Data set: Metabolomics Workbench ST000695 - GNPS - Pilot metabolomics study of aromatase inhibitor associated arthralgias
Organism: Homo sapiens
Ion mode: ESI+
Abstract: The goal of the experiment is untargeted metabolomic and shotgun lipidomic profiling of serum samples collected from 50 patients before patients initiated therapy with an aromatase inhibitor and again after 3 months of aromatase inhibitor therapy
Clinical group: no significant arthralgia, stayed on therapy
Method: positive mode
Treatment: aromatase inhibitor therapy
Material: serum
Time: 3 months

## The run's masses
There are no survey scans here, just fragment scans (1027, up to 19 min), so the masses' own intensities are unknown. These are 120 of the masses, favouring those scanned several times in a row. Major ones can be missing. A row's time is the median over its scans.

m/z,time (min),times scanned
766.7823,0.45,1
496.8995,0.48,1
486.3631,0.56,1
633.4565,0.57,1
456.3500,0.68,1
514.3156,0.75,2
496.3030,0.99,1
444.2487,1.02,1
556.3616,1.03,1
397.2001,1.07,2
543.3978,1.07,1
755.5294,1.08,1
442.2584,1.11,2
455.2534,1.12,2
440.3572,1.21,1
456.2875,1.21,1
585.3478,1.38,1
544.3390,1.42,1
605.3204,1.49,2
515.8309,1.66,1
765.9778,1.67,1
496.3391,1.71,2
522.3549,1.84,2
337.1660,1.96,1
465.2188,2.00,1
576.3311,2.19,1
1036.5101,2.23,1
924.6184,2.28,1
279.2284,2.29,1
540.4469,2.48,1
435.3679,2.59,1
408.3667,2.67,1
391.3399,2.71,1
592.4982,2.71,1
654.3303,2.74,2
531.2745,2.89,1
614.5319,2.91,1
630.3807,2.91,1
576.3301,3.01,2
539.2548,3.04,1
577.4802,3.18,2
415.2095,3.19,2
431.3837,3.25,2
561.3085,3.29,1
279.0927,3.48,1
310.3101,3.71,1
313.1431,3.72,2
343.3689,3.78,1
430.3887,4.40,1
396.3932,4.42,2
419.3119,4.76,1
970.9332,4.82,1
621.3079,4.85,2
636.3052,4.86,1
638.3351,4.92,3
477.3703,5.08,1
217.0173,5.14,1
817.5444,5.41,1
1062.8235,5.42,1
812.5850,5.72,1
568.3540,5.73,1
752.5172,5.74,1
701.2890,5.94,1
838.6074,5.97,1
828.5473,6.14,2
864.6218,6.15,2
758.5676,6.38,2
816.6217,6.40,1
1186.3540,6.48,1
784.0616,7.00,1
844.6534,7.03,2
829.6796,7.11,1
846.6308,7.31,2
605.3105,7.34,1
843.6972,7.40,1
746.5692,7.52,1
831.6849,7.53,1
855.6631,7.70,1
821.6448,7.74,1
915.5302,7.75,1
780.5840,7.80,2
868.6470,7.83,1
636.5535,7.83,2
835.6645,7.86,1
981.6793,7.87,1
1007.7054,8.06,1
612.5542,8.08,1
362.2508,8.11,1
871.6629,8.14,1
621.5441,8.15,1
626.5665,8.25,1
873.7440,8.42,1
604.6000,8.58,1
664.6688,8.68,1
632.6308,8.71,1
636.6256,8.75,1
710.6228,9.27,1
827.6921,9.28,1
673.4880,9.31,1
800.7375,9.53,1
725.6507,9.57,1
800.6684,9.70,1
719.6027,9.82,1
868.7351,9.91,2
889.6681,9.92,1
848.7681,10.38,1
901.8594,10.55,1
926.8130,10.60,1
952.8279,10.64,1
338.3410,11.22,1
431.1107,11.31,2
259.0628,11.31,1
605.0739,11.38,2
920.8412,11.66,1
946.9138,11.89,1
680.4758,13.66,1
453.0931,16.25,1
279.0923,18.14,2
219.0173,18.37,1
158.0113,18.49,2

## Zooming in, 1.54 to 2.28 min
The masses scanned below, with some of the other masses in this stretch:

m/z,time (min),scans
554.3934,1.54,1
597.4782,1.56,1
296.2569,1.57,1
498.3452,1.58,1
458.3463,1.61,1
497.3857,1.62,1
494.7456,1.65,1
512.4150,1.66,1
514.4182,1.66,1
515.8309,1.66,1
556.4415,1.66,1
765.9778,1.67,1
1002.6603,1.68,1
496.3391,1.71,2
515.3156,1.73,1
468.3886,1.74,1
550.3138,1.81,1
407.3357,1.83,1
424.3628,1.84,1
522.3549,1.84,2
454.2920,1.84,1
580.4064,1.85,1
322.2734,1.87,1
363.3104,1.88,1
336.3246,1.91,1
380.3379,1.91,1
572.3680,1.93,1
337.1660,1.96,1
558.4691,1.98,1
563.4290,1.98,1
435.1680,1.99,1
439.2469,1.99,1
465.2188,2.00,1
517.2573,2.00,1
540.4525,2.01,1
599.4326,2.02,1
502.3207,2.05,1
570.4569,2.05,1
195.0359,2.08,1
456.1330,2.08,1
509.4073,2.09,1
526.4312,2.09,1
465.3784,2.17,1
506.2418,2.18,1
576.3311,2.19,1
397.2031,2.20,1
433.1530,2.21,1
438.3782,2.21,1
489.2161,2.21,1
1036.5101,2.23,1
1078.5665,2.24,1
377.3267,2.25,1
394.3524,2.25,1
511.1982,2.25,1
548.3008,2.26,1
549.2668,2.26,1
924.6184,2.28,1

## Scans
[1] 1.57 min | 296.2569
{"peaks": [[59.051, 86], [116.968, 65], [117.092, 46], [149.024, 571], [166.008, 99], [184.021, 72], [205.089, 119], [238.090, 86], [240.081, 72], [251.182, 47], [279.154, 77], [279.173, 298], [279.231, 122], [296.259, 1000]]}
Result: Precursor loses NH3 to 279.231. By mass alone: 117.092 C6H13O2+. No formula scored well. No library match.

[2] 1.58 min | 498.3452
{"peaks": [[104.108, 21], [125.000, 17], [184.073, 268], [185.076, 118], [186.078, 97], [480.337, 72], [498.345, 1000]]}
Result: Ion formula C24H51NO7P+; adduct and structure open. The selected precursor is its M+2 isotope peak.

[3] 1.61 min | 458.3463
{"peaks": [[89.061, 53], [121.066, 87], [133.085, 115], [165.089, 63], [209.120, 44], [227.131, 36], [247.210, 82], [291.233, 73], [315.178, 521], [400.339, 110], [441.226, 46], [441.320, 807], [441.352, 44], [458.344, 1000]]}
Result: Precursor loses NH3 to 441.320. No formula scored well. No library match.

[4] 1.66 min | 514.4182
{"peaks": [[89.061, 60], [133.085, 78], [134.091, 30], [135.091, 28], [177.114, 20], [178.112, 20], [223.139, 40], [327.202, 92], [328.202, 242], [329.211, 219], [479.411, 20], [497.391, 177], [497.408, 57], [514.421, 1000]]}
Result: By mass alone: 89.061 C4H9O2+. No formula scored well. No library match.

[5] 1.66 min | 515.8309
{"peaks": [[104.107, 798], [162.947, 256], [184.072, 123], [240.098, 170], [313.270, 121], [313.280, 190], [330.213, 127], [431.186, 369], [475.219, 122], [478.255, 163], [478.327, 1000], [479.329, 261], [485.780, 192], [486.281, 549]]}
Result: By mass alone: 104.107 C5H14NO+. No formula scored well. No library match.

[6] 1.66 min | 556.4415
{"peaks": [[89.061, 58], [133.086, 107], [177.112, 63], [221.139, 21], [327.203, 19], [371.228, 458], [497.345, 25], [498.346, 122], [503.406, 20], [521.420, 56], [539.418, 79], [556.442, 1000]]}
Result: [M+NH4]+ of C28H58O9; a weak lead is Octaethylene glycol monododecyl ether, CCCCCCCCCCCCOCCOCCOCCOCCOCCOCCOCCOCCO or something close to it. Confidence 0.60. Class: Organooxygen compounds.
Peak assignments: 556.442 C28H62NO9+ (precursor); 539.418 C28H59O9+ (NH3 lost); 371.228 C16H35O9+; 327.203 C14H31O8+; 221.139 C10H21O5+; 177.112 C8H17O4+; 133.086 C6H13O3+; 89.061 C4H9O2+

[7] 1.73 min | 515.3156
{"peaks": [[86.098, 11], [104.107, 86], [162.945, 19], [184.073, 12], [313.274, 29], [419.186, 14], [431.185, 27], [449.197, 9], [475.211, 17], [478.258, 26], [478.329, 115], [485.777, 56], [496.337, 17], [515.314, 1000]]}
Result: By mass alone: 104.107 C5H14NO+, 86.098 C5H12N+. No formula scored well. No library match.

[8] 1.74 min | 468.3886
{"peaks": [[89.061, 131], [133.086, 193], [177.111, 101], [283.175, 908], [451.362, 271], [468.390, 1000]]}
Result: C24H54NO7+; most likely C24H50O7 as [M+NH4]+. No structure assigned. Confidence 0.98.
Possible structures for C24H50O7 [M+NH4]+ (probability): 0.45 Hexaethylene glycol monododecyl ether, CCCCCCCCCCCCOCCOCCOCCOCCOCCOCCO; 0.04 CCCCCCCCCCC(C)OCCOCCOCCOCCOCCOCCO (in silico); 0.03 CCCCCCCC(CCCC)OCCOCCOCCOCCOCCOCCO; 0.48 other
Peak assignments: 468.390 C24H54NO7+ (precursor); 451.362 C24H51O7+ (NH3 lost); 283.175 C12H27O7+

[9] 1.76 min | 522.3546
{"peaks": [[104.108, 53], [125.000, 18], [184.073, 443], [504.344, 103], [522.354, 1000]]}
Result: [M+H]+ of LPC 18:1, C26H52NO7P (rule-based lipid annotation). The chain is known only by its carbons and double bonds.
Peak assignments: 522.354 C26H53NO7P+ (precursor); 504.344 C26H51NO6P+ (H2O lost); 184.073 C5H15NO4P+; 125.000 C2H6O4P+; 104.108 C5H14NO+

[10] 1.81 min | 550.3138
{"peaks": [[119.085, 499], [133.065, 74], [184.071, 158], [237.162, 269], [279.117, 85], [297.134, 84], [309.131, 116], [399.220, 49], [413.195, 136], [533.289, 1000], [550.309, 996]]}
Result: Precursor loses NH3 to 533.289. Tentative formulas, best first: C25H48N3O8S+, score 0.24. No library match.

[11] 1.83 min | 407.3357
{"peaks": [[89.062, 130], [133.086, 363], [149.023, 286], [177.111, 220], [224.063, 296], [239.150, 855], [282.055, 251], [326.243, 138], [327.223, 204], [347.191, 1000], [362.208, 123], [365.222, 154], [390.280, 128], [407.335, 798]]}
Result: Best ion formula, uncertain: C22H47O6+.

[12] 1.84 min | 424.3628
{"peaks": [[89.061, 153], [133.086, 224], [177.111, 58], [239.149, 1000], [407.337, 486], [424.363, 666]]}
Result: Likely Laureth-5, CCCCCCCCCCCCOCCOCCOCCOCCOCCO or a close isomer (C22H46O6, [M+NH4]+). Confidence 0.78. Class: Organooxygen compounds.
Peak assignments: 424.363 C22H50NO6+ (precursor); 407.337 C22H47O6+ (NH3 lost); 239.149 C10H23O6+

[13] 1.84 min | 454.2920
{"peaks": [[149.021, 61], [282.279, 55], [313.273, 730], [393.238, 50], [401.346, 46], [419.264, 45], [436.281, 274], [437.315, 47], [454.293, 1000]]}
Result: Lipid: LPE 16:0 (C21H44NO7P, [M+H]+). The spectrum gives chain length, not branching or attachment site.
Peak assignments: 454.293 C21H45NO7P+ (precursor); 436.281 C21H43NO6P+ (H2O lost); 393.238 C19H38O6P+ (C2H7NO lost); 313.273 C19H37O3+; 282.279 C18H36NO+

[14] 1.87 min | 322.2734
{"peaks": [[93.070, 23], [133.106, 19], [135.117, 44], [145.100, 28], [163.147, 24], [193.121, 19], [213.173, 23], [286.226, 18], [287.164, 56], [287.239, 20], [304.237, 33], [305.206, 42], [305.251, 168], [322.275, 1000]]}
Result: Best ion formula, uncertain: C20H36NO2+. A better scan would help confirm this.

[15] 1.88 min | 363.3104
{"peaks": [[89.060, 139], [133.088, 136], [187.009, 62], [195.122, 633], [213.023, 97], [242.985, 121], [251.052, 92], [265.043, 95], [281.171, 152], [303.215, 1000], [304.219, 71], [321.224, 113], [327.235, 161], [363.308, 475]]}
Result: Ion formula C20H43O5+; adduct and structure open. A better scan would help confirm this.

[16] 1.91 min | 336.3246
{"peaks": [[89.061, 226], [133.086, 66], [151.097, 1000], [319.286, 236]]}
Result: Best ion formula, uncertain: C22H42NO+. A better scan would help confirm this. Much of the strong signal is not assigned to this ion.

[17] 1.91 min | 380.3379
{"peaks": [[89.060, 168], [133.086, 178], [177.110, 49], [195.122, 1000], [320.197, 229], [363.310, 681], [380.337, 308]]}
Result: Likely 3,6,9,12-Tetraoxatetracosan-1-ol, CCCCCCCCCCCCOCCOCCOCCOCCO or a close isomer (C20H42O5, [M+NH4]+). Confidence 0.78. Class: Organooxygen compounds.
Peak assignments: 380.337 C20H46NO5+ (precursor); 363.310 C20H43O5+ (NH3 lost); 195.122 C8H19O5+

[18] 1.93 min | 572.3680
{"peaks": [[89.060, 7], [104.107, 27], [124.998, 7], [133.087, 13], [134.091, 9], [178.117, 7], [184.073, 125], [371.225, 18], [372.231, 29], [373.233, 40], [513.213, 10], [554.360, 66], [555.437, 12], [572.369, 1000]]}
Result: LPC 22:4, C30H54NO7P, [M+H]+; lysophosphatidylcholine by its class-specific fragments. The chain is known only by its carbons and double bonds.
Peak assignments: 572.369 C30H55NO7P+ (precursor); 554.360 C30H53NO6P+ (H2O lost); 373.233 C16H38O7P+; 372.231 C19H35NO4P+; 184.073 C5H15NO4P+; 104.107 C5H14NO+

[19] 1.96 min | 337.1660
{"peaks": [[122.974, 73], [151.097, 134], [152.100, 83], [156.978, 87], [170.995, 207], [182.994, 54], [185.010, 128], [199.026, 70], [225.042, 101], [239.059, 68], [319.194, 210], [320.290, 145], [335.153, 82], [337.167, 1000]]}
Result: Reads as iron adduct ion (FeC17H31NO2+). Confidence 0.60.

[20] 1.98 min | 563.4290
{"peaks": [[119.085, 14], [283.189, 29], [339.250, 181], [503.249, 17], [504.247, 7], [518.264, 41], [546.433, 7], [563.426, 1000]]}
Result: Best ion formula, uncertain: C32H60NaO6+. Another ion of the same compound would help confirm this. Confidence 0.85.
Peak assignments: 563.426 C32H60NaO6+ (precursor); 339.250 C18H36NaO4+; 119.085 C9H11+

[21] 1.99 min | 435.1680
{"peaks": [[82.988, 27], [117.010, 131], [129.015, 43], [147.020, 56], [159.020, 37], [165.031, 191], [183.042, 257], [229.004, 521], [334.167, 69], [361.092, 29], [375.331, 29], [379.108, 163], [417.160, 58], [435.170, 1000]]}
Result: C19H33O7P2+; most likely C19H32O7P2 as [M+H]+. No structure assigned. Confidence 0.93. Class: Benzene and substituted derivatives.
Possible structures for C19H32O7P2 [M+H]+ (probability): 0.20 CC(C)(C)c1ccc(OP2OCC(CO)(COP(O)O)CO2)c(C(C)(C)C)c1 (in silico); 0.80 other
Peak assignments: 435.170 C19H33O7P2+ (precursor); 417.160 C19H31O6P2+ (H2O lost); 379.108 C15H25O7P2+ (C4H8 lost); 165.031 C5H10O4P+; 159.020 C6H8O3P+; 147.020 C5H8O3P+

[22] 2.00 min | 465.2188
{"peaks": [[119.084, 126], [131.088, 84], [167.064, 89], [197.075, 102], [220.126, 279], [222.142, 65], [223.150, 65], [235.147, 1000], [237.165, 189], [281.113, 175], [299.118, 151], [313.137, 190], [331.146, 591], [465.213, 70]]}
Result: Tentative formulas, best first: C27H33N2O3S+, score 0.25. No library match.

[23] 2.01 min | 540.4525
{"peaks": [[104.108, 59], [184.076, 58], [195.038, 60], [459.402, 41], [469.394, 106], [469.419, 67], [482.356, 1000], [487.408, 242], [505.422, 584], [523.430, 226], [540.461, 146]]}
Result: Precursor loses NH3 to 523.430. By mass alone: 104.108 C5H14NO+. No formula scored well. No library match.

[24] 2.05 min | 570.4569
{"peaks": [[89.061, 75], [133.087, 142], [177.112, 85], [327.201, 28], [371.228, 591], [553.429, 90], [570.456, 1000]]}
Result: C29H64NO9+; most likely C29H60O9 as [M+NH4]+. No structure assigned. Confidence 0.96. Class: Organooxygen compounds.
Possible structures for C29H60O9 [M+NH4]+ (probability): 0.23 CCCCCCCCCCCC(C)OCCOCCOCCOCCOCCOCCOCCOCCO; 0.06 CCCCCCCCCCCCCOCCOCCOCCOCCOCCOCCOCCOCCO; 0.03 CCCCCCC(CCCCCC)OCCOCCOCCOCCOCCOCCOCCOCCO (in silico); 0.68 other
Peak assignments: 570.456 C29H64NO9+ (precursor); 553.429 C29H61O9+ (NH3 lost); 371.228 C16H35O9+; 327.201 C14H31O8+; 177.112 C8H17O4+; 133.087 C6H13O3+

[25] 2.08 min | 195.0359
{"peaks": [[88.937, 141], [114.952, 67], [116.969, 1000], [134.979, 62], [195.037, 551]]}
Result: Reads as inorganic or metal-containing ion. Confidence 0.80.

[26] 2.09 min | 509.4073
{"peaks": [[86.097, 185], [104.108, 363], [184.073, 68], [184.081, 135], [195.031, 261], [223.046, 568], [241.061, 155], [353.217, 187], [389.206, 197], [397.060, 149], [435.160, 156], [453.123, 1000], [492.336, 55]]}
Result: By mass alone: 104.108 C5H14NO+, 86.097 C5H12N+. No formula scored well. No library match.

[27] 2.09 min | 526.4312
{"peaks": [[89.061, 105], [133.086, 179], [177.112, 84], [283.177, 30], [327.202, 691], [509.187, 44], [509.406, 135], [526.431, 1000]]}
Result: C27H60NO8+; most likely C27H56O8 as [M+NH4]+. No structure assigned. Confidence 0.92. Class: Organooxygen compounds.
Peak assignments: 526.431 C27H60NO8+ (precursor); 509.406 C27H57O8+ (NH3 lost); 327.202 C14H31O8+; 283.177 C12H27O7+

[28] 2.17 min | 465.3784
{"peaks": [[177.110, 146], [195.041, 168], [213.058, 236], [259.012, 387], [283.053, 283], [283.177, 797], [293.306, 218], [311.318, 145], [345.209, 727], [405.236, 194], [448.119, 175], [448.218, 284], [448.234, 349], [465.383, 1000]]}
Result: No formula scored well. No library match.

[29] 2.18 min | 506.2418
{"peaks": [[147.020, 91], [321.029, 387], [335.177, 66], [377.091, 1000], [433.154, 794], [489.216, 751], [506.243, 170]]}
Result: C23H42NO7P2+; most likely C23H38O7P2 as [M+NH4]+. No structure assigned. Confidence 0.81.
Possible structures for C23H38O7P2 [M+NH4]+ (probability): 0.18 CC(C)(C)c1cc(C(C)(C)C)c(OP2OCC3(CO2)COP(=O)(O)OC3)c(C(C)(C)C)c1 (in silico); 0.82 other
Peak assignments: 506.243 C23H42NO7P2+ (precursor); 489.216 C23H39O7P2+ (NH3 lost); 433.154 C19H31O7P2+ (C4H11N lost); 377.091 C15H23O7P2+; 321.029 C11H15O7P2+; 147.020 C5H8O3P+

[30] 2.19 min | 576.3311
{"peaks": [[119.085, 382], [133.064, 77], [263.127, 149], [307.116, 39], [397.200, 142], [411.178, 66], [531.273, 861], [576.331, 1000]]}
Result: Tentative formulas, best first: C35H46NO6+, score 0.19. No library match.

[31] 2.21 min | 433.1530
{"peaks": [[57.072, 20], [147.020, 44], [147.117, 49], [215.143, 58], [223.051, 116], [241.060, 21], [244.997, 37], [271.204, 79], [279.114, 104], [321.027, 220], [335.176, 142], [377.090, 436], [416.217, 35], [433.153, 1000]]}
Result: By mass alone: 147.117 C11H15+. Tentative formulas, best first: C20H25N4O5S+, score 0.19. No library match.

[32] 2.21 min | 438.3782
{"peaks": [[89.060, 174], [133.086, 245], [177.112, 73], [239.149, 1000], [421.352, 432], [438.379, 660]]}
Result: C23H52NO6+; most likely C23H48O6 as [M+NH4]+. No structure assigned. Confidence 0.98. Class: Organooxygen compounds.
Possible structures for C23H48O6 [M+NH4]+ (probability): 0.20 2-[2-[2-[2-(2-tridecoxyethoxy)ethoxy]ethoxy]ethoxy]ethanol, CCCCCCCCCCCCCOCCOCCOCCOCCOCCO; 0.08 CCCCCCCCCCCC(C)OCCOCCOCCOCCOCCO (in silico); 0.03 CC(C)CC(C)CCCC(C)CCOCCOCCOCCOCCOCCO; 0.69 other
Peak assignments: 438.379 C23H52NO6+ (precursor); 421.352 C23H49O6+ (NH3 lost); 239.149 C10H23O6+

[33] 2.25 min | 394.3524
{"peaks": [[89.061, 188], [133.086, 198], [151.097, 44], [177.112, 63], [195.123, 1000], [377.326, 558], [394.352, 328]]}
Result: C21H48NO5+; most likely C21H44O5 as [M+NH4]+. No structure assigned. Confidence 0.95. Class: Organooxygen compounds.
Possible structures for C21H44O5 [M+NH4]+ (probability): 0.26 2-[2-[2-(2-tridecoxyethoxy)ethoxy]ethoxy]ethanol, CCCCCCCCCCCCCOCCOCCOCCOCCO; 0.03 2-[2-[2-[2-(11-methyldodecoxy)ethoxy]ethoxy]ethoxy]ethanol, CC(C)CCCCCCCCCCOCCOCCOCCOCCO; 0.71 other
Peak assignments: 394.352 C21H48NO5+ (precursor); 377.326 C21H45O5+ (NH3 lost); 195.123 C8H19O5+; 151.097 C6H15O4+

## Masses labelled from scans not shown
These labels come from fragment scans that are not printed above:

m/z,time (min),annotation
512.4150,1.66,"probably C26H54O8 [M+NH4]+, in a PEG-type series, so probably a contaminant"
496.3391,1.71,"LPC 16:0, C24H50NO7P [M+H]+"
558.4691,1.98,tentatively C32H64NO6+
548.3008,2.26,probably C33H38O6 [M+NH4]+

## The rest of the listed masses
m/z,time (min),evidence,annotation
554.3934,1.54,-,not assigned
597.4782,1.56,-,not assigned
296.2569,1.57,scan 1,not assigned
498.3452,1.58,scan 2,perhaps an isotope peak of C24H51NO7P+
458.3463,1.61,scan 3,not assigned
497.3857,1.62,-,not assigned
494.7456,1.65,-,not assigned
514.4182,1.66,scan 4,not assigned
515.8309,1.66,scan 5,not assigned
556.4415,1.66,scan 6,"tentatively Octaethylene glycol monododecyl ether or an isomer, C28H58O9 [M+NH4]+, usually a lab contaminant"
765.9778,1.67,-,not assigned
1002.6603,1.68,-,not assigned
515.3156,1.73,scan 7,not assigned
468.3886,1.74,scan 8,"probably C24H50O7 [M+NH4]+, in a PEG-type series, so probably a contaminant"
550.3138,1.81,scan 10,not assigned
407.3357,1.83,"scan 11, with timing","probably [M+H]+ of the molecule that gives 424.3628 (likely Laureth-5 or an isomer), usually a lab contaminant"
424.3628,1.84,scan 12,"likely Laureth-5 or an isomer, C22H46O6 [M+NH4]+, usually a lab contaminant"
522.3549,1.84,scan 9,"LPC 18:1, C26H52NO7P [M+H]+"
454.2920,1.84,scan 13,"LPE 16:0, C21H44NO7P [M+H]+"
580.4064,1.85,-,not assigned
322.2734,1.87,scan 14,tentatively C20H36NO2+
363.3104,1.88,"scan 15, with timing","probably [M+H]+ of the molecule that gives 380.3379 (likely 3,6,9,12-Tetraoxatetracosan-1-ol or an isomer), usually a lab contaminant"
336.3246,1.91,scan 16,tentatively C22H42NO+ (the spectrum may be mixed)
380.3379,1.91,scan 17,"likely 3,6,9,12-Tetraoxatetracosan-1-ol or an isomer, C20H42O5 [M+NH4]+, usually a lab contaminant"
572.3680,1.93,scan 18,"LPC 22:4, C30H54NO7P [M+H]+"
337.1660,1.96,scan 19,probably an iron adduct ion
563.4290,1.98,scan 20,tentatively C32H60NaO6+
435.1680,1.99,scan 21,probably C19H32O7P2 [M+H]+
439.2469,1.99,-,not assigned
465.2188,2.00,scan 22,not assigned
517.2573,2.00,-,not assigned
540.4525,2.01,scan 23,not assigned
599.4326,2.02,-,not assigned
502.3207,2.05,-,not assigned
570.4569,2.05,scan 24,probably C29H60O9 [M+NH4]+
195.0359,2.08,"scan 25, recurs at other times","probably an inorganic or metal-containing ion (perhaps background, or a peak's tail)"
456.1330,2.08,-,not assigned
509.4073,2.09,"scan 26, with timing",probably [M+H]+ of the molecule that gives 526.4312 (C27H56O8)
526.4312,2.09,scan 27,probably C27H56O8 [M+NH4]+
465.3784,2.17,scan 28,not assigned
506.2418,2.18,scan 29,probably C23H38O7P2 [M+NH4]+
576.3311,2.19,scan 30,not assigned
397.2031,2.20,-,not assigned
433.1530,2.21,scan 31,not assigned
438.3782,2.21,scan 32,probably C23H48O6 [M+NH4]+
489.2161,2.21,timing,probably [M+H]+ of the molecule that gives 506.2418 (C23H38O7P2)
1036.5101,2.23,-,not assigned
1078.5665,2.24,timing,probably [2M+NH4]+ of the molecule that gives 548.3008 (C33H38O6)
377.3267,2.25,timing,probably [M+H]+ of the molecule that gives 394.3524 (C21H44O5)
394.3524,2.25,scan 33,probably C21H44O5 [M+NH4]+
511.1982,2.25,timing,probably [M+Na]+ of the molecule that gives 506.2418 (C23H38O7P2)
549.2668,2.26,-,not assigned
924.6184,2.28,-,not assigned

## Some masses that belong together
- At 1.84 min, 2 masses probably come from one molecule, likely Laureth-5 or an isomer (C22H46O6), usually a lab contaminant: 424.3628 [M+NH4]+ and 407.3357 [M+H]+.
- At 1.91 min, 2 masses probably come from one molecule, likely 3,6,9,12-Tetraoxatetracosan-1-ol or an isomer (C20H42O5), usually a lab contaminant: 380.3379 [M+NH4]+ and 363.3104 [M+H]+.
- At 2.09 min, 2 masses probably come from one molecule, C27H56O8: 526.4312 [M+NH4]+ and 509.4073 [M+H]+.
- At 2.18 min, 3 masses probably come from one molecule, C23H38O7P2: 506.2418 [M+NH4]+, 489.2161 [M+H]+ and 511.1982 [M+Na]+.
- At 2.25 min, 2 masses probably come from one molecule, C21H44O5: 394.3524 [M+NH4]+ and 377.3267 [M+H]+.
- At 2.26 min, 2 masses probably come from one molecule, C33H38O6: 548.3008 [M+NH4]+ and 1078.5665 [2M+NH4]+.